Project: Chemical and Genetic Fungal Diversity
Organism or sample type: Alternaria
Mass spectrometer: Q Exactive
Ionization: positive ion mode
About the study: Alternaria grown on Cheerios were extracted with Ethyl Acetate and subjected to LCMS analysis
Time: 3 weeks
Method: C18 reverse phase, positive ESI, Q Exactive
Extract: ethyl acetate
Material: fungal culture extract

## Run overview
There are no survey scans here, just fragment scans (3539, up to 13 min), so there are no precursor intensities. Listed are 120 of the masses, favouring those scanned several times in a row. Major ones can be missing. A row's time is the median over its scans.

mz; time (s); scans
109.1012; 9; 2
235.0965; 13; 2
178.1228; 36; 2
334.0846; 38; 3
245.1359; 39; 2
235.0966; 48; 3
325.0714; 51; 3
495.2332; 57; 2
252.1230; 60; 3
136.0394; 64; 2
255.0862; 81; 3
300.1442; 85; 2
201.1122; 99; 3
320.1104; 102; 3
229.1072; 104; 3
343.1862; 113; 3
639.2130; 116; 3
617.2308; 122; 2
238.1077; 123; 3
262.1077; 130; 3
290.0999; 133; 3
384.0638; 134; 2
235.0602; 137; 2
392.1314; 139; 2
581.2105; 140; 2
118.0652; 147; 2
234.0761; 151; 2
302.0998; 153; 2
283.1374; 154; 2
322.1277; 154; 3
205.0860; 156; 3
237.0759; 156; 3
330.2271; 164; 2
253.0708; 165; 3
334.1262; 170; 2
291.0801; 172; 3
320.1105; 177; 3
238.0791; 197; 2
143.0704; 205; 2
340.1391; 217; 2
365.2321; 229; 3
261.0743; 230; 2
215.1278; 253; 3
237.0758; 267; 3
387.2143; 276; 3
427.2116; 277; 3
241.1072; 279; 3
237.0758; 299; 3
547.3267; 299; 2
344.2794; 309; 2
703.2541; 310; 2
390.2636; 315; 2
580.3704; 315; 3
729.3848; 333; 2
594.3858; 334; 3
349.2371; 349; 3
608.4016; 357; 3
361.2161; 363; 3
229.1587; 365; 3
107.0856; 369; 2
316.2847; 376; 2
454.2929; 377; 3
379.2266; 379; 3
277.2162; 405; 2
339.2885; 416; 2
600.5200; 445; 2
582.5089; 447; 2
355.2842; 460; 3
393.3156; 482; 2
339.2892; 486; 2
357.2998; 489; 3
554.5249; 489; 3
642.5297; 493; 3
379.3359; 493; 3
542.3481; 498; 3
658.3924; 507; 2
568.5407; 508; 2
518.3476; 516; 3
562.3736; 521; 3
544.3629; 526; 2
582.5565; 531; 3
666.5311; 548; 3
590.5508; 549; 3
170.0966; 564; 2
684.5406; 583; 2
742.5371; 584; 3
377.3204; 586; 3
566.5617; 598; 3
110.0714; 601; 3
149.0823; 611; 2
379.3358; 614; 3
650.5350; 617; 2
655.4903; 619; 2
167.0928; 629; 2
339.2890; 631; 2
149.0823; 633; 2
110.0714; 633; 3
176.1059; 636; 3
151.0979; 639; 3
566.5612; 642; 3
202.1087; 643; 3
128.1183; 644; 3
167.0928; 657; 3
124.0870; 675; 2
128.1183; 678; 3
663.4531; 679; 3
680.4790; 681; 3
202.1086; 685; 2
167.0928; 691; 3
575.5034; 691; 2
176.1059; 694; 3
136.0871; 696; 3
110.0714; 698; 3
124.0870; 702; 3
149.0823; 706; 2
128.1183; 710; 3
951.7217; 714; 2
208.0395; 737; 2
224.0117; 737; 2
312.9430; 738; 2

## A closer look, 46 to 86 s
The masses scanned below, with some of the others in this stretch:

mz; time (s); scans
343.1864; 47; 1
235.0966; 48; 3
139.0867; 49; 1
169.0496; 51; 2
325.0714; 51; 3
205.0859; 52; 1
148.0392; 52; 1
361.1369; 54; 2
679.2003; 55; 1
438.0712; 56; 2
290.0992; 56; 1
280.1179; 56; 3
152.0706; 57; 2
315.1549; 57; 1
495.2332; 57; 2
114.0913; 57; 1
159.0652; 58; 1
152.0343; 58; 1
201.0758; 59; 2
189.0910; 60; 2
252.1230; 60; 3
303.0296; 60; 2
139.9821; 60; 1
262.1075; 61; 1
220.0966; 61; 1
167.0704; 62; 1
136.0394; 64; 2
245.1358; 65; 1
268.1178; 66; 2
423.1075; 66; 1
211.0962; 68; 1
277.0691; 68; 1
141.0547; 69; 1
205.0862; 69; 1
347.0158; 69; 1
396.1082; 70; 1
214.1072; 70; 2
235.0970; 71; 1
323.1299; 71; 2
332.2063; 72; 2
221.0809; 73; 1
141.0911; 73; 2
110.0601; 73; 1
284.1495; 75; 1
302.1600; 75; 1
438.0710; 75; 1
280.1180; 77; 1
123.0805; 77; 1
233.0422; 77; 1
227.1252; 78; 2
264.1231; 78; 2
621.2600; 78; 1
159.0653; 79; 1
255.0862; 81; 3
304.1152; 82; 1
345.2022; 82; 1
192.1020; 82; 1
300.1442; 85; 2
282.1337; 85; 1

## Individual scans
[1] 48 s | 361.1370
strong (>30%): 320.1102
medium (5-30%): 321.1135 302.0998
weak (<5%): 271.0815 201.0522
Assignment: Tentative composition C16H22N2NaO6+. Another ion of the same compound would help confirm this. Estimated probability 0.59.
Assigned peaks:
- 302.0998 C14H17NNaO5+ (loss of C2H5NO)
- 320.1102 C14H19NNaO6+ (loss of C2H3N)

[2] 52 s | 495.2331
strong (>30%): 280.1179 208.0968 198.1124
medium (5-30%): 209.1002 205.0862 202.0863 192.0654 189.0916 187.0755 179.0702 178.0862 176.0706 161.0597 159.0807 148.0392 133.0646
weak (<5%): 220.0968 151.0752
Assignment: Ranked ion formulas (unconfirmed): C24H35N2O9+ 0.48.

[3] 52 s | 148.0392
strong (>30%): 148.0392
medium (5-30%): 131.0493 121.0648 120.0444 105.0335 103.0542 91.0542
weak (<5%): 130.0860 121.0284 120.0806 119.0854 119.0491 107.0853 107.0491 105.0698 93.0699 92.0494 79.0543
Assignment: The ion is C8H6NO2+.

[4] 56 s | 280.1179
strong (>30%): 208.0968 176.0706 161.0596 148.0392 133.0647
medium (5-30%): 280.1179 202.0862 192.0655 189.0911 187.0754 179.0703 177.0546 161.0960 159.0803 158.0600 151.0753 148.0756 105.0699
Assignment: The ion is C14H18NO5+. Estimated probability 0.99.
Structure candidates, most likely first:
- C=C1C(O)C2(C(=O)N1OC)C(=CCC)C=CC(=O)C2O as [M+H]+, p=32%
- CCC=C1C=CC(=O)C(O)C12C(=O)N(OC)C1(C)OC21 as [M+H]+, p=8%
- CC=CC1C=CC(=O)C(O)C12C(=O)N(OC)C(C)(O)C2O as [M+H-H2O]+, p=4%
- none of these, p=56%
Assigned peaks:
- 105.0699 C8H9+ (loss of C6H9NO5)
- 133.0647 C9H9O+ (loss of C5H9NO4)
- 148.0392 C8H6NO2+ (loss of C6H12O3)
- 148.0756 C9H10NO+ (loss of C5H8O4)
- 151.0753 C9H11O2+ (loss of C5H7NO3)
- 158.0600 C10H8NO+ (loss of C4H10O4)
- 159.0803 C11H11O+ (loss of C3H7NO4)
- 161.0596 C10H9O2+ (loss of C4H9NO3)
- 161.0960 C11H13O+ (loss of C3H5NO4)
- 176.0706 C10H10NO2+ (loss of C4H8O3)
- 177.0546 C10H9O3+ (loss of C4H9NO2)
- 179.0703 C10H11O3+ (loss of C4H7NO2)
- 187.0754 C12H11O2+ (loss of C2H7NO3)
- 189.0911 C12H13O2+ (loss of C2H5NO3)
- 192.0655 C10H10NO3+ (loss of C4H8O2)
- 202.0862 C12H12NO2+ (loss of C2H6O3)
- 208.0968 C11H14NO3+ (loss of C3H4O2)
- 280.1179 C14H18NO5+ precursor

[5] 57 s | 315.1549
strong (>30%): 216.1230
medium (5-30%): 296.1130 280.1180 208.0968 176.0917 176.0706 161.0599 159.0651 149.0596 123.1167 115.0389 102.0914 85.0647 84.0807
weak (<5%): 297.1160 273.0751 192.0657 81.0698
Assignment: Tentative composition C14H23N2O6+. Estimated probability 0.62.
Assigned peaks:
- 81.0698 C6H9+
- 84.0807 C5H10N+
- 85.0647 C5H9O+
- 102.0914 C5H12NO+
- 115.0389 C5H7O3+
- 123.1167 C9H15+ (loss of C5H8N2O6)
- 149.0596 C9H9O2+ (loss of C5H14N2O4)
- 159.0651 C7H11O4+ (loss of C7H12N2O2)
- 161.0599 C10H9O2+
- 176.0917 C7H14NO4+ (loss of C7H9NO2)
- 208.0968 C11H14NO3+ (loss of C3H9NO3)
- 216.1230 C10H18NO4+ (loss of C4H5NO2)
- 280.1180 C14H18NO5+ (loss of H2O + NH3)

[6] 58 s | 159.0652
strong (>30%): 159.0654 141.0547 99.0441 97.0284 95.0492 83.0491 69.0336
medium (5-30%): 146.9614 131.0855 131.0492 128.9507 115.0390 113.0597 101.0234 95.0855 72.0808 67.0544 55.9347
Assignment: The ion is C7H11O4+. Estimated probability 1.00.
Assigned peaks:
- 67.0544 C5H7+ (loss of C2H4O4)
- 69.0336 C4H5O+ (loss of C3H6O3)
- 83.0491 C5H7O+ (loss of C2H4O3)
- 95.0492 C6H7O+ (loss of CH2O2 + H2O)
- 97.0284 C5H5O2+ (loss of C2H6O2)
- 99.0441 C5H7O2+ (loss of C2H4O2)
- 101.0234 C4H5O3+ (loss of C3H6O)
- 113.0597 C6H9O2+ (loss of CH2O2)
- 115.0390 C5H7O3+ (loss of C2H4O)
- 141.0547 C7H9O3+ (loss of H2O)
- 159.0654 C7H11O4+ precursor

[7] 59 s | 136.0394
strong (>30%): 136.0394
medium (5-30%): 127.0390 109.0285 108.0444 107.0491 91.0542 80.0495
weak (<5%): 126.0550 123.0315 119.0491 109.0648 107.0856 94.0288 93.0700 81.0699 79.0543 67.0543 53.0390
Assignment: The ion is C7H6NO2+. Estimated probability 0.98.
Assigned peaks:
- 53.0390 C4H5+ (loss of C3HNO2)
- 80.0495 C5H6N+ (loss of C2O2)
- 94.0288 C5H4NO+ (loss of C2H2O)
- 108.0444 C6H6NO+ (loss of CO)
- 109.0285 C6H5O2+ (loss of HCN)
- 136.0394 C7H6NO2+ precursor

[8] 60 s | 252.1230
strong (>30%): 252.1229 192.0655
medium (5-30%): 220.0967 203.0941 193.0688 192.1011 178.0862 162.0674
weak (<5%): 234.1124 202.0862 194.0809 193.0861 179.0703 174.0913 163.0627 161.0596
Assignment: The ion is C13H18NO4+. Estimated probability 0.99.
Assigned peaks:
- 161.0596 C10H9O2+ (loss of C3H9NO2)
- 178.0862 C10H12NO2+ (loss of C3H6O2)
- 192.0655 C10H10NO3+ (loss of C3H8O)
- 192.1011 C11H14NO2+ (loss of C2H4O2)
- 203.0941 C12H13NO2+•
- 220.0967 C12H14NO3+ (loss of CH4O)
- 234.1124 C13H16NO3+ (loss of H2O)
- 252.1229 C13H18NO4+ precursor

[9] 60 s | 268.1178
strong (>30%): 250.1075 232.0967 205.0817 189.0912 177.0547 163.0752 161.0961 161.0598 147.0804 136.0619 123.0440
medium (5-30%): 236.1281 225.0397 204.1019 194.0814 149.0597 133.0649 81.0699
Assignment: The ion is C13H18NO5+. Estimated probability 0.96.
Assigned peaks:
- 81.0699 C6H9+ (loss of C7H9NO5)
- 123.0440 C7H7O2+ (loss of C6H11NO3)
- 133.0649 C9H9O+ (loss of C4H9NO4)
- 147.0804 C10H11O+ (loss of C3H7NO4)
- 149.0597 C9H9O2+ (loss of C4H9NO3)
- 161.0598 C10H9O2+ (loss of C3H9NO3)
- 161.0961 C11H13O+ (loss of C2H5NO4)
- 163.0752 C10H11O2+ (loss of C3H7NO3)
- 177.0547 C10H9O3+ (loss of C3H9NO2)
- 189.0912 C12H13O2+ (loss of CH5NO3)
- 194.0814 C10H12NO3+ (loss of C3H6O2)
- 204.1019 C12H14NO2+ (loss of CH2O2 + H2O)
- 232.0967 C13H14NO3+ (loss of 2 H2O)
- 250.1075 C13H16NO4+ (loss of H2O)

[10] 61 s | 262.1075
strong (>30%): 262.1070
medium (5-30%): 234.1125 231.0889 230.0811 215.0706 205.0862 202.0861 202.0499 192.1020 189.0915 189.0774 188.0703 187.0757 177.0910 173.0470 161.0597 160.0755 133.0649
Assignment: The ion is C14H16NO4+. Estimated probability 0.98.
Assigned peaks:
- 133.0649 C9H9O+ (loss of C5H7NO3)
- 160.0755 C10H10NO+ (loss of C4H6O3)
- 161.0597 C10H9O2+ (loss of C4H7NO2)
- 173.0470 C10H7NO2+•
- 177.0910 C11H13O2+ (loss of C3H3NO2)
- 187.0757 C12H11O2+ (loss of C2H5NO2)
- 188.0703 C11H10NO2+ (loss of C3H6O2)
- 189.0915 C12H13O2+ (loss of C2H3NO2)
- 192.1020 C11H14NO2+ (loss of C3H2O2)
- 202.0499 C11H8NO3+ (loss of C3H8O)
- 202.0861 C12H12NO2+ (loss of C2H4O2)
- 205.0862 C12H13O3+ (loss of C2H3NO)
- 215.0706 C13H11O3+ (loss of CH5NO)
- 230.0811 C13H12NO3+ (loss of CH4O)
- 231.0889 C13H13NO3+•
- 234.1125 C13H16NO3+ (loss of CO)
- 262.1070 C14H16NO4+ precursor

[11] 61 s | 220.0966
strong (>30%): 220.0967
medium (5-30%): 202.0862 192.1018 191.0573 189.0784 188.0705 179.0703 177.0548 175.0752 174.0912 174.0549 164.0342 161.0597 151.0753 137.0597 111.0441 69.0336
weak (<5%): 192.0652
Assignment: The ion is C12H14NO3+. Estimated probability 0.99.
Assigned peaks:
- 69.0336 C4H5O+ (loss of C8H9NO2)
- 111.0441 C6H7O2+ (loss of C6H7NO)
- 137.0597 C8H9O2+ (loss of C4H5NO)
- 151.0753 C9H11O2+ (loss of C3H3NO)
- 161.0597 C10H9O2+ (loss of C2H5NO)
- 164.0342 C8H6NO3+ (loss of C4H8)
- 174.0549 C10H8NO2+ (loss of C2H6O)
- 174.0912 C11H12NO+ (loss of CH2O2)
- 175.0752 C11H11O2+ (loss of CH3NO)
- 177.0548 C10H9O3+ (loss of C2H5N)
- 179.0703 C10H11O3+ (loss of C2H3N)
- 188.0705 C11H10NO2+ (loss of CH4O)
- 189.0784 C11H11NO2+•
- 191.0573 C10H9NO3+•
- 192.0652 C10H10NO3+ (loss of C2H4)
- 192.1018 C11H14NO2+ (loss of CO)
- 202.0862 C12H12NO2+ (loss of H2O)
- 220.0967 C12H14NO3+ precursor

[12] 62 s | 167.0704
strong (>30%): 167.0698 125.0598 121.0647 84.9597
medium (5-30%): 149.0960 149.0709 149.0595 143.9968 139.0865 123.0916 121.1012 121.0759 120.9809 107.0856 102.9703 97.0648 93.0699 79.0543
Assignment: The ion is C9H11O3+.

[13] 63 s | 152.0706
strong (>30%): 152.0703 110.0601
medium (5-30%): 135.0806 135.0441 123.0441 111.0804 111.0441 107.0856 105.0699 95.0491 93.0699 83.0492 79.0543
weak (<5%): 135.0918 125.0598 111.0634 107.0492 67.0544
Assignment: The ion is C8H10NO2+. Estimated probability 1.00.
Assigned peaks:
- 79.0543 C6H7+ (loss of C2H3NO2)
- 83.0492 C5H7O+ (loss of C3H3NO)
- 93.0699 C7H9+ (loss of CHNO2)
- 95.0491 C6H7O+ (loss of C2H3NO)
- 107.0492 C7H7O+ (loss of CH3NO)
- 110.0601 C6H8NO+ (loss of C2H2O)
- 111.0441 C6H7O2+ (loss of C2H3N)
- 123.0441 C7H7O2+ (loss of CH3N)
- 125.0598 C7H9O2+ (loss of HCN)
- 135.0441 C8H7O2+ (loss of NH3)
- 152.0703 C8H10NO2+ precursor

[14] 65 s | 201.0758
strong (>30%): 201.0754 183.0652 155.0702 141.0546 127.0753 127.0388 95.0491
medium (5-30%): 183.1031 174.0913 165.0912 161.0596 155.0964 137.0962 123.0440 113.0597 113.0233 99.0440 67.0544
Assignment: Ion C9H13O5+, likely [M+H]+ of C9H12O5; structure open. Estimated probability 0.84.
Assigned peaks:
- 67.0544 C5H7+ (loss of C4H6O5)
- 95.0491 C6H7O+ (loss of C3H6O4)
- 99.0440 C5H7O2+ (loss of C4H6O3)
- 113.0233 C5H5O3+ (loss of C4H8O2)
- 113.0597 C6H9O2+ (loss of C3H4O3)
- 123.0440 C7H7O2+ (loss of C2H6O3)
- 127.0388 C6H7O3+ (loss of C3H6O2)
- 127.0753 C7H11O2+ (loss of C2H2O3)
- 141.0546 C7H9O3+ (loss of C2H4O2)
- 155.0702 C8H11O3+ (loss of CH2O2)
- 183.0652 C9H11O4+ (loss of H2O)
- 201.0754 C9H13O5+ precursor

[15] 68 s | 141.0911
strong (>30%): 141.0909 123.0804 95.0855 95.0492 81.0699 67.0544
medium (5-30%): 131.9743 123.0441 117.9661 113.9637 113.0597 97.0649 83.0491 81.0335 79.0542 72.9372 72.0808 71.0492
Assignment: The ion is C8H13O2+. Estimated probability 1.00.
Assigned peaks:
- 67.0544 C5H7+ (loss of C3H6O2)
- 71.0492 C4H7O+ (loss of C4H6O)
- 79.0542 C6H7+ (loss of C2H6O2)
- 81.0335 C5H5O+ (loss of C3H8O)
- 81.0699 C6H9+ (loss of C2H4O2)
- 83.0491 C5H7O+ (loss of C3H6O)
- 95.0492 C6H7O+ (loss of C2H6O)
- 95.0855 C7H11+ (loss of CH2O2)
- 97.0649 C6H9O+ (loss of C2H4O)
- 113.0597 C6H9O2+ (loss of C2H4)
- 123.0804 C8H11O+ (loss of H2O)
- 141.0909 C8H13O2+ precursor

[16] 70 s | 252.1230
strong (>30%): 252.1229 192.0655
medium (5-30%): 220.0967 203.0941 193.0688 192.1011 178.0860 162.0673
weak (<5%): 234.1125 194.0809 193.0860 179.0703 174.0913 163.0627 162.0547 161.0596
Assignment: The ion is C13H18NO4+. Estimated probability 0.99.
Assigned peaks:
- 161.0596 C10H9O2+ (loss of C3H9NO2)
- 178.0860 C10H12NO2+ (loss of C3H6O2)
- 192.0655 C10H10NO3+ (loss of C3H8O)
- 192.1011 C11H14NO2+ (loss of C2H4O2)
- 203.0941 C12H13NO2+•
- 220.0967 C12H14NO3+ (loss of CH4O)
- 234.1125 C13H16NO3+ (loss of H2O)
- 252.1229 C13H18NO4+ precursor

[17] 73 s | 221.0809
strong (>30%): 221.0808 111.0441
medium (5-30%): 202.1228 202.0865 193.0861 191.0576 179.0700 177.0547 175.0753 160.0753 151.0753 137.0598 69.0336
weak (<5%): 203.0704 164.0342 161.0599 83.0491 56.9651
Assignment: The ion is C12H13O4+. Estimated probability 0.99.
Assigned peaks:
- 69.0336 C4H5O+ (loss of C8H8O3)
- 83.0491 C5H7O+ (loss of C7H6O3)
- 111.0441 C6H7O2+ (loss of C6H6O2)
- 137.0598 C8H9O2+ (loss of C4H4O2)
- 151.0753 C9H11O2+ (loss of C3H2O2)
- 161.0599 C10H9O2+ (loss of C2H4O2)
- 175.0753 C11H11O2+ (loss of CH2O2)
- 177.0547 C10H9O3+ (loss of C2H4O)
- 179.0700 C10H11O3+ (loss of C2H2O)
- 193.0861 C11H13O3+ (loss of CO)
- 203.0704 C12H11O3+ (loss of H2O)
- 221.0808 C12H13O4+ precursor

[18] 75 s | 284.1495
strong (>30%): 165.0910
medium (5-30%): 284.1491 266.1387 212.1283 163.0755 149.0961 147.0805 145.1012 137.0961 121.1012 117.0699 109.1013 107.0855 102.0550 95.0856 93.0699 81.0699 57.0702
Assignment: The ion is C14H22NO5+. Estimated probability 0.94.
Assigned peaks:
- 57.0702 C4H9+
- 81.0699 C6H9+
- 93.0699 C7H9+ (loss of C7H13NO5)
- 95.0856 C7H11+ (loss of C7H11NO5)
- 102.0550 C4H8NO2+ (loss of C10H14O3)
- 107.0855 C8H11+ (loss of C6H11NO5)
- 109.1013 C8H13+ (loss of C6H9NO5)
- 117.0699 C9H9+ (loss of C5H13NO5)
- 137.0961 C9H13O+ (loss of C5H9NO4)
- 145.1012 C11H13+ (loss of C3H9NO5)
- 147.0805 C10H11O+ (loss of C4H11NO4)
- 149.0961 C10H13O+ (loss of C4H9NO4)
- 163.0755 C10H11O2+ (loss of C4H11NO3)
- 165.0910 C10H13O2+ (loss of C4H9NO3)
- 212.1283 C11H18NO3+ (loss of C3H4O2)
- 266.1387 C14H20NO4+ (loss of H2O)
- 284.1491 C14H22NO5+ precursor

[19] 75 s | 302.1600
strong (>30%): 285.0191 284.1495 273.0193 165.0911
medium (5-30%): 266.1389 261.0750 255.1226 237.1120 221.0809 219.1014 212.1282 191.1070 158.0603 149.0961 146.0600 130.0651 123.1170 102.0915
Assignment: The ion is C14H24NO6+. Estimated probability 0.98.
Assigned peaks:
- 123.1170 C9H15+ (loss of C5H9NO6)
- 149.0961 C10H13O+ (loss of C4H11NO5)
- 158.0603 C10H8NO+
- 165.0911 C10H13O2+ (loss of C4H11NO4)
- 191.1070 C12H15O2+
- 212.1282 C11H18NO3+ (loss of C3H6O3)
- 219.1014 C13H15O3+
- 221.0809 C12H13O4+
- 237.1120 C13H17O4+
- 255.1226 C13H19O5+ (loss of CH5NO)
- 266.1389 C14H20NO4+ (loss of 2 H2O)
- 284.1495 C14H22NO5+ (loss of H2O)

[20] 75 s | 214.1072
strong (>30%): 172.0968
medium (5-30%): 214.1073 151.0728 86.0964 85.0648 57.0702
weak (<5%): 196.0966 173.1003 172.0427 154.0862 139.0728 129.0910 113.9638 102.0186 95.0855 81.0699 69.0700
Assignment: The ion is C10H16NO4+. Estimated probability 1.00.
Assigned peaks:
- 57.0702 C4H9+ (loss of C6H7NO4)
- 85.0648 C5H9O+ (loss of C5H7NO3)
- 86.0964 C5H12N+ (loss of C5H4O4)
- 172.0968 C8H14NO3+ (loss of C2H2O)
- 214.1073 C10H16NO4+ precursor

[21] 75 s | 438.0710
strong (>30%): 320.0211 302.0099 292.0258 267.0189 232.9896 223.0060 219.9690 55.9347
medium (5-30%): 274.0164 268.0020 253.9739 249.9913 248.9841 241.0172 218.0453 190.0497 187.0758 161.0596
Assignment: Reads as metal adduct ion. Estimated probability 0.58.

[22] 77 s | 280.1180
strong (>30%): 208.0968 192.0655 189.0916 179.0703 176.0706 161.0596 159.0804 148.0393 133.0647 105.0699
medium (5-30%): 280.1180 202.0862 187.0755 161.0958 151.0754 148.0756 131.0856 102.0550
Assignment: The ion is C14H18NO5+. Estimated probability 0.99.
Assigned peaks:
- 102.0550 C4H8NO2+ (loss of C10H10O3)
- 105.0699 C8H9+ (loss of C6H9NO5)
- 131.0856 C10H11+ (loss of C4H7NO5)
- 133.0647 C9H9O+ (loss of C5H9NO4)
- 148.0393 C8H6NO2+ (loss of C6H12O3)
- 148.0756 C9H10NO+ (loss of C5H8O4)
- 151.0754 C9H11O2+ (loss of C5H7NO3)
- 159.0804 C11H11O+ (loss of C3H7NO4)
- 161.0596 C10H9O2+ (loss of C4H9NO3)
- 161.0958 C11H13O+ (loss of C3H5NO4)
- 176.0706 C10H10NO2+ (loss of C4H8O3)
- 179.0703 C10H11O3+ (loss of C4H7NO2)
- 187.0755 C12H11O2+ (loss of C2H7NO3)
- 189.0916 C12H13O2+ (loss of C2H5NO3)
- 192.0655 C10H10NO3+ (loss of C4H8O2)
- 202.0862 C12H12NO2+ (loss of C2H6O3)
- 208.0968 C11H14NO3+ (loss of C3H4O2)
- 280.1180 C14H18NO5+ precursor

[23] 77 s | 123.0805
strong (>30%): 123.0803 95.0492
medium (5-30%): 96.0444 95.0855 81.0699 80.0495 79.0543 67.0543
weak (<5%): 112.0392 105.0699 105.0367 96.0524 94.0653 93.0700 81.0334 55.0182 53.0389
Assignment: The ion is C8H11O+. May be an in-source fragment. Estimated probability 1.00.
Assigned peaks:
- 67.0543 C5H7+ (loss of C3H4O)
- 79.0543 C6H7+ (loss of C2H4O)
- 81.0699 C6H9+ (loss of C2H2O)
- 93.0700 C7H9+ (loss of CH2O)
- 95.0492 C6H7O+ (loss of C2H4)
- 95.0855 C7H11+ (loss of CO)
- 123.0803 C8H11O+ precursor

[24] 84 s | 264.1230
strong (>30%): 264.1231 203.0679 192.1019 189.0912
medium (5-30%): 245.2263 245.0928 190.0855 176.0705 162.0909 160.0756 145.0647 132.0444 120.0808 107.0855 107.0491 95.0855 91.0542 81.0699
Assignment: The ion is C14H18NO4+. Estimated probability 0.99.
Assigned peaks:
- 81.0699 C6H9+ (loss of C8H9NO4)
- 91.0542 C7H7+ (loss of C7H11NO4)
- 95.0855 C7H11+ (loss of C7H7NO4)
- 107.0491 C7H7O+ (loss of C7H11NO3)
- 107.0855 C8H11+ (loss of C6H7NO4)
- 120.0808 C8H10N+ (loss of C6H8O4)
- 132.0444 C8H6NO+ (loss of C6H12O3)
- 145.0647 C10H9O+ (loss of C4H9NO3)
- 160.0756 C10H10NO+ (loss of C4H8O3)
- 162.0909 C10H12NO+ (loss of C4H6O3)
- 176.0705 C10H10NO2+ (loss of C4H8O2)
- 189.0912 C12H13O2+ (loss of C2H5NO2)
- 190.0855 C11H12NO2+ (loss of C3H6O2)
- 192.1019 C11H14NO2+ (loss of C3H4O2)
- 264.1231 C14H18NO4+ precursor

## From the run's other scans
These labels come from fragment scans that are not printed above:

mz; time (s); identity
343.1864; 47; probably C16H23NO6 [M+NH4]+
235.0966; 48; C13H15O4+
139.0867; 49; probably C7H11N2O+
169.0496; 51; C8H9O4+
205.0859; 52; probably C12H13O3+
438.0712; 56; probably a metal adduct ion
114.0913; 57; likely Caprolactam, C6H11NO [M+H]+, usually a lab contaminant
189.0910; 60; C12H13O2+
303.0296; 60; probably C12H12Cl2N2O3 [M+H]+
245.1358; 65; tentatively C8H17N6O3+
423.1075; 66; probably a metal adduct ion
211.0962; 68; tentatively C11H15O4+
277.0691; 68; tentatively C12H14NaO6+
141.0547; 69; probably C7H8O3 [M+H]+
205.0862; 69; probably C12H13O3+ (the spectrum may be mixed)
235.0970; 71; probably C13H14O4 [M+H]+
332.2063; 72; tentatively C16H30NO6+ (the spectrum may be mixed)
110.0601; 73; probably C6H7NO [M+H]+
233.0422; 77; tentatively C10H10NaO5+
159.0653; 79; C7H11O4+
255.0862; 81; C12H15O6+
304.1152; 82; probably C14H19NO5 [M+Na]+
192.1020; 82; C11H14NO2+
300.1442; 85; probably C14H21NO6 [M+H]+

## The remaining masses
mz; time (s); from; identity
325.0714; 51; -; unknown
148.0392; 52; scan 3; probably C8H6NO2+
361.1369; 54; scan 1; tentatively C16H22N2NaO6+
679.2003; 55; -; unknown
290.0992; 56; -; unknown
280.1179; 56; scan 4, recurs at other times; C14H18NO5+ (perhaps background, or a peak's tail)
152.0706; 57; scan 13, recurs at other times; C8H10NO2+ (perhaps background, or a peak's tail)
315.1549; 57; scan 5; tentatively C14H23N2O6+
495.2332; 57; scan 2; unknown
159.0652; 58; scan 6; C7H11O4+
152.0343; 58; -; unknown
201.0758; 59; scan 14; probably C9H12O5 [M+H]+
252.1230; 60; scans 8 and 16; C13H18NO4+
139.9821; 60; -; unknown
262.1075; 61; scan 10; C14H16NO4+
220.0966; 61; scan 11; C12H14NO3+
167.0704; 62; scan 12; probably C9H11O3+
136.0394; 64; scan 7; C7H6NO2+
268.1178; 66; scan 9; C13H18NO5+
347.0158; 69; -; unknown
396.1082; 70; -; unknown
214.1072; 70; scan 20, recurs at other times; C10H16NO4+ (perhaps background, or a peak's tail)
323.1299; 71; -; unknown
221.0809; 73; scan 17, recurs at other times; C12H13O4+ (perhaps background, or a peak's tail)
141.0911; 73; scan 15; C8H13O2+
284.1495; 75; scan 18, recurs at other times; C14H22NO5+ (perhaps background, or a peak's tail)
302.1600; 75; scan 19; C14H24NO6+
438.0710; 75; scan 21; probably a metal adduct ion
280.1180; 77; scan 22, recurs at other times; C14H18NO5+ (perhaps background, or a peak's tail)
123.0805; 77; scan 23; C8H11O+
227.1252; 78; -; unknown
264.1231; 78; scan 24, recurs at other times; C14H18NO4+ (perhaps background, or a peak's tail)
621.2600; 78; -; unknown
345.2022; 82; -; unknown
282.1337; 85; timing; probably [M+H-H2O]+ of the molecule that gives 300.1442 (C14H21NO6)

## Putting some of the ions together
- At 85 s, 2 masses probably come from one molecule, C14H21NO6: 300.1442 [M+H]+ and 282.1337 [M+H-H2O]+.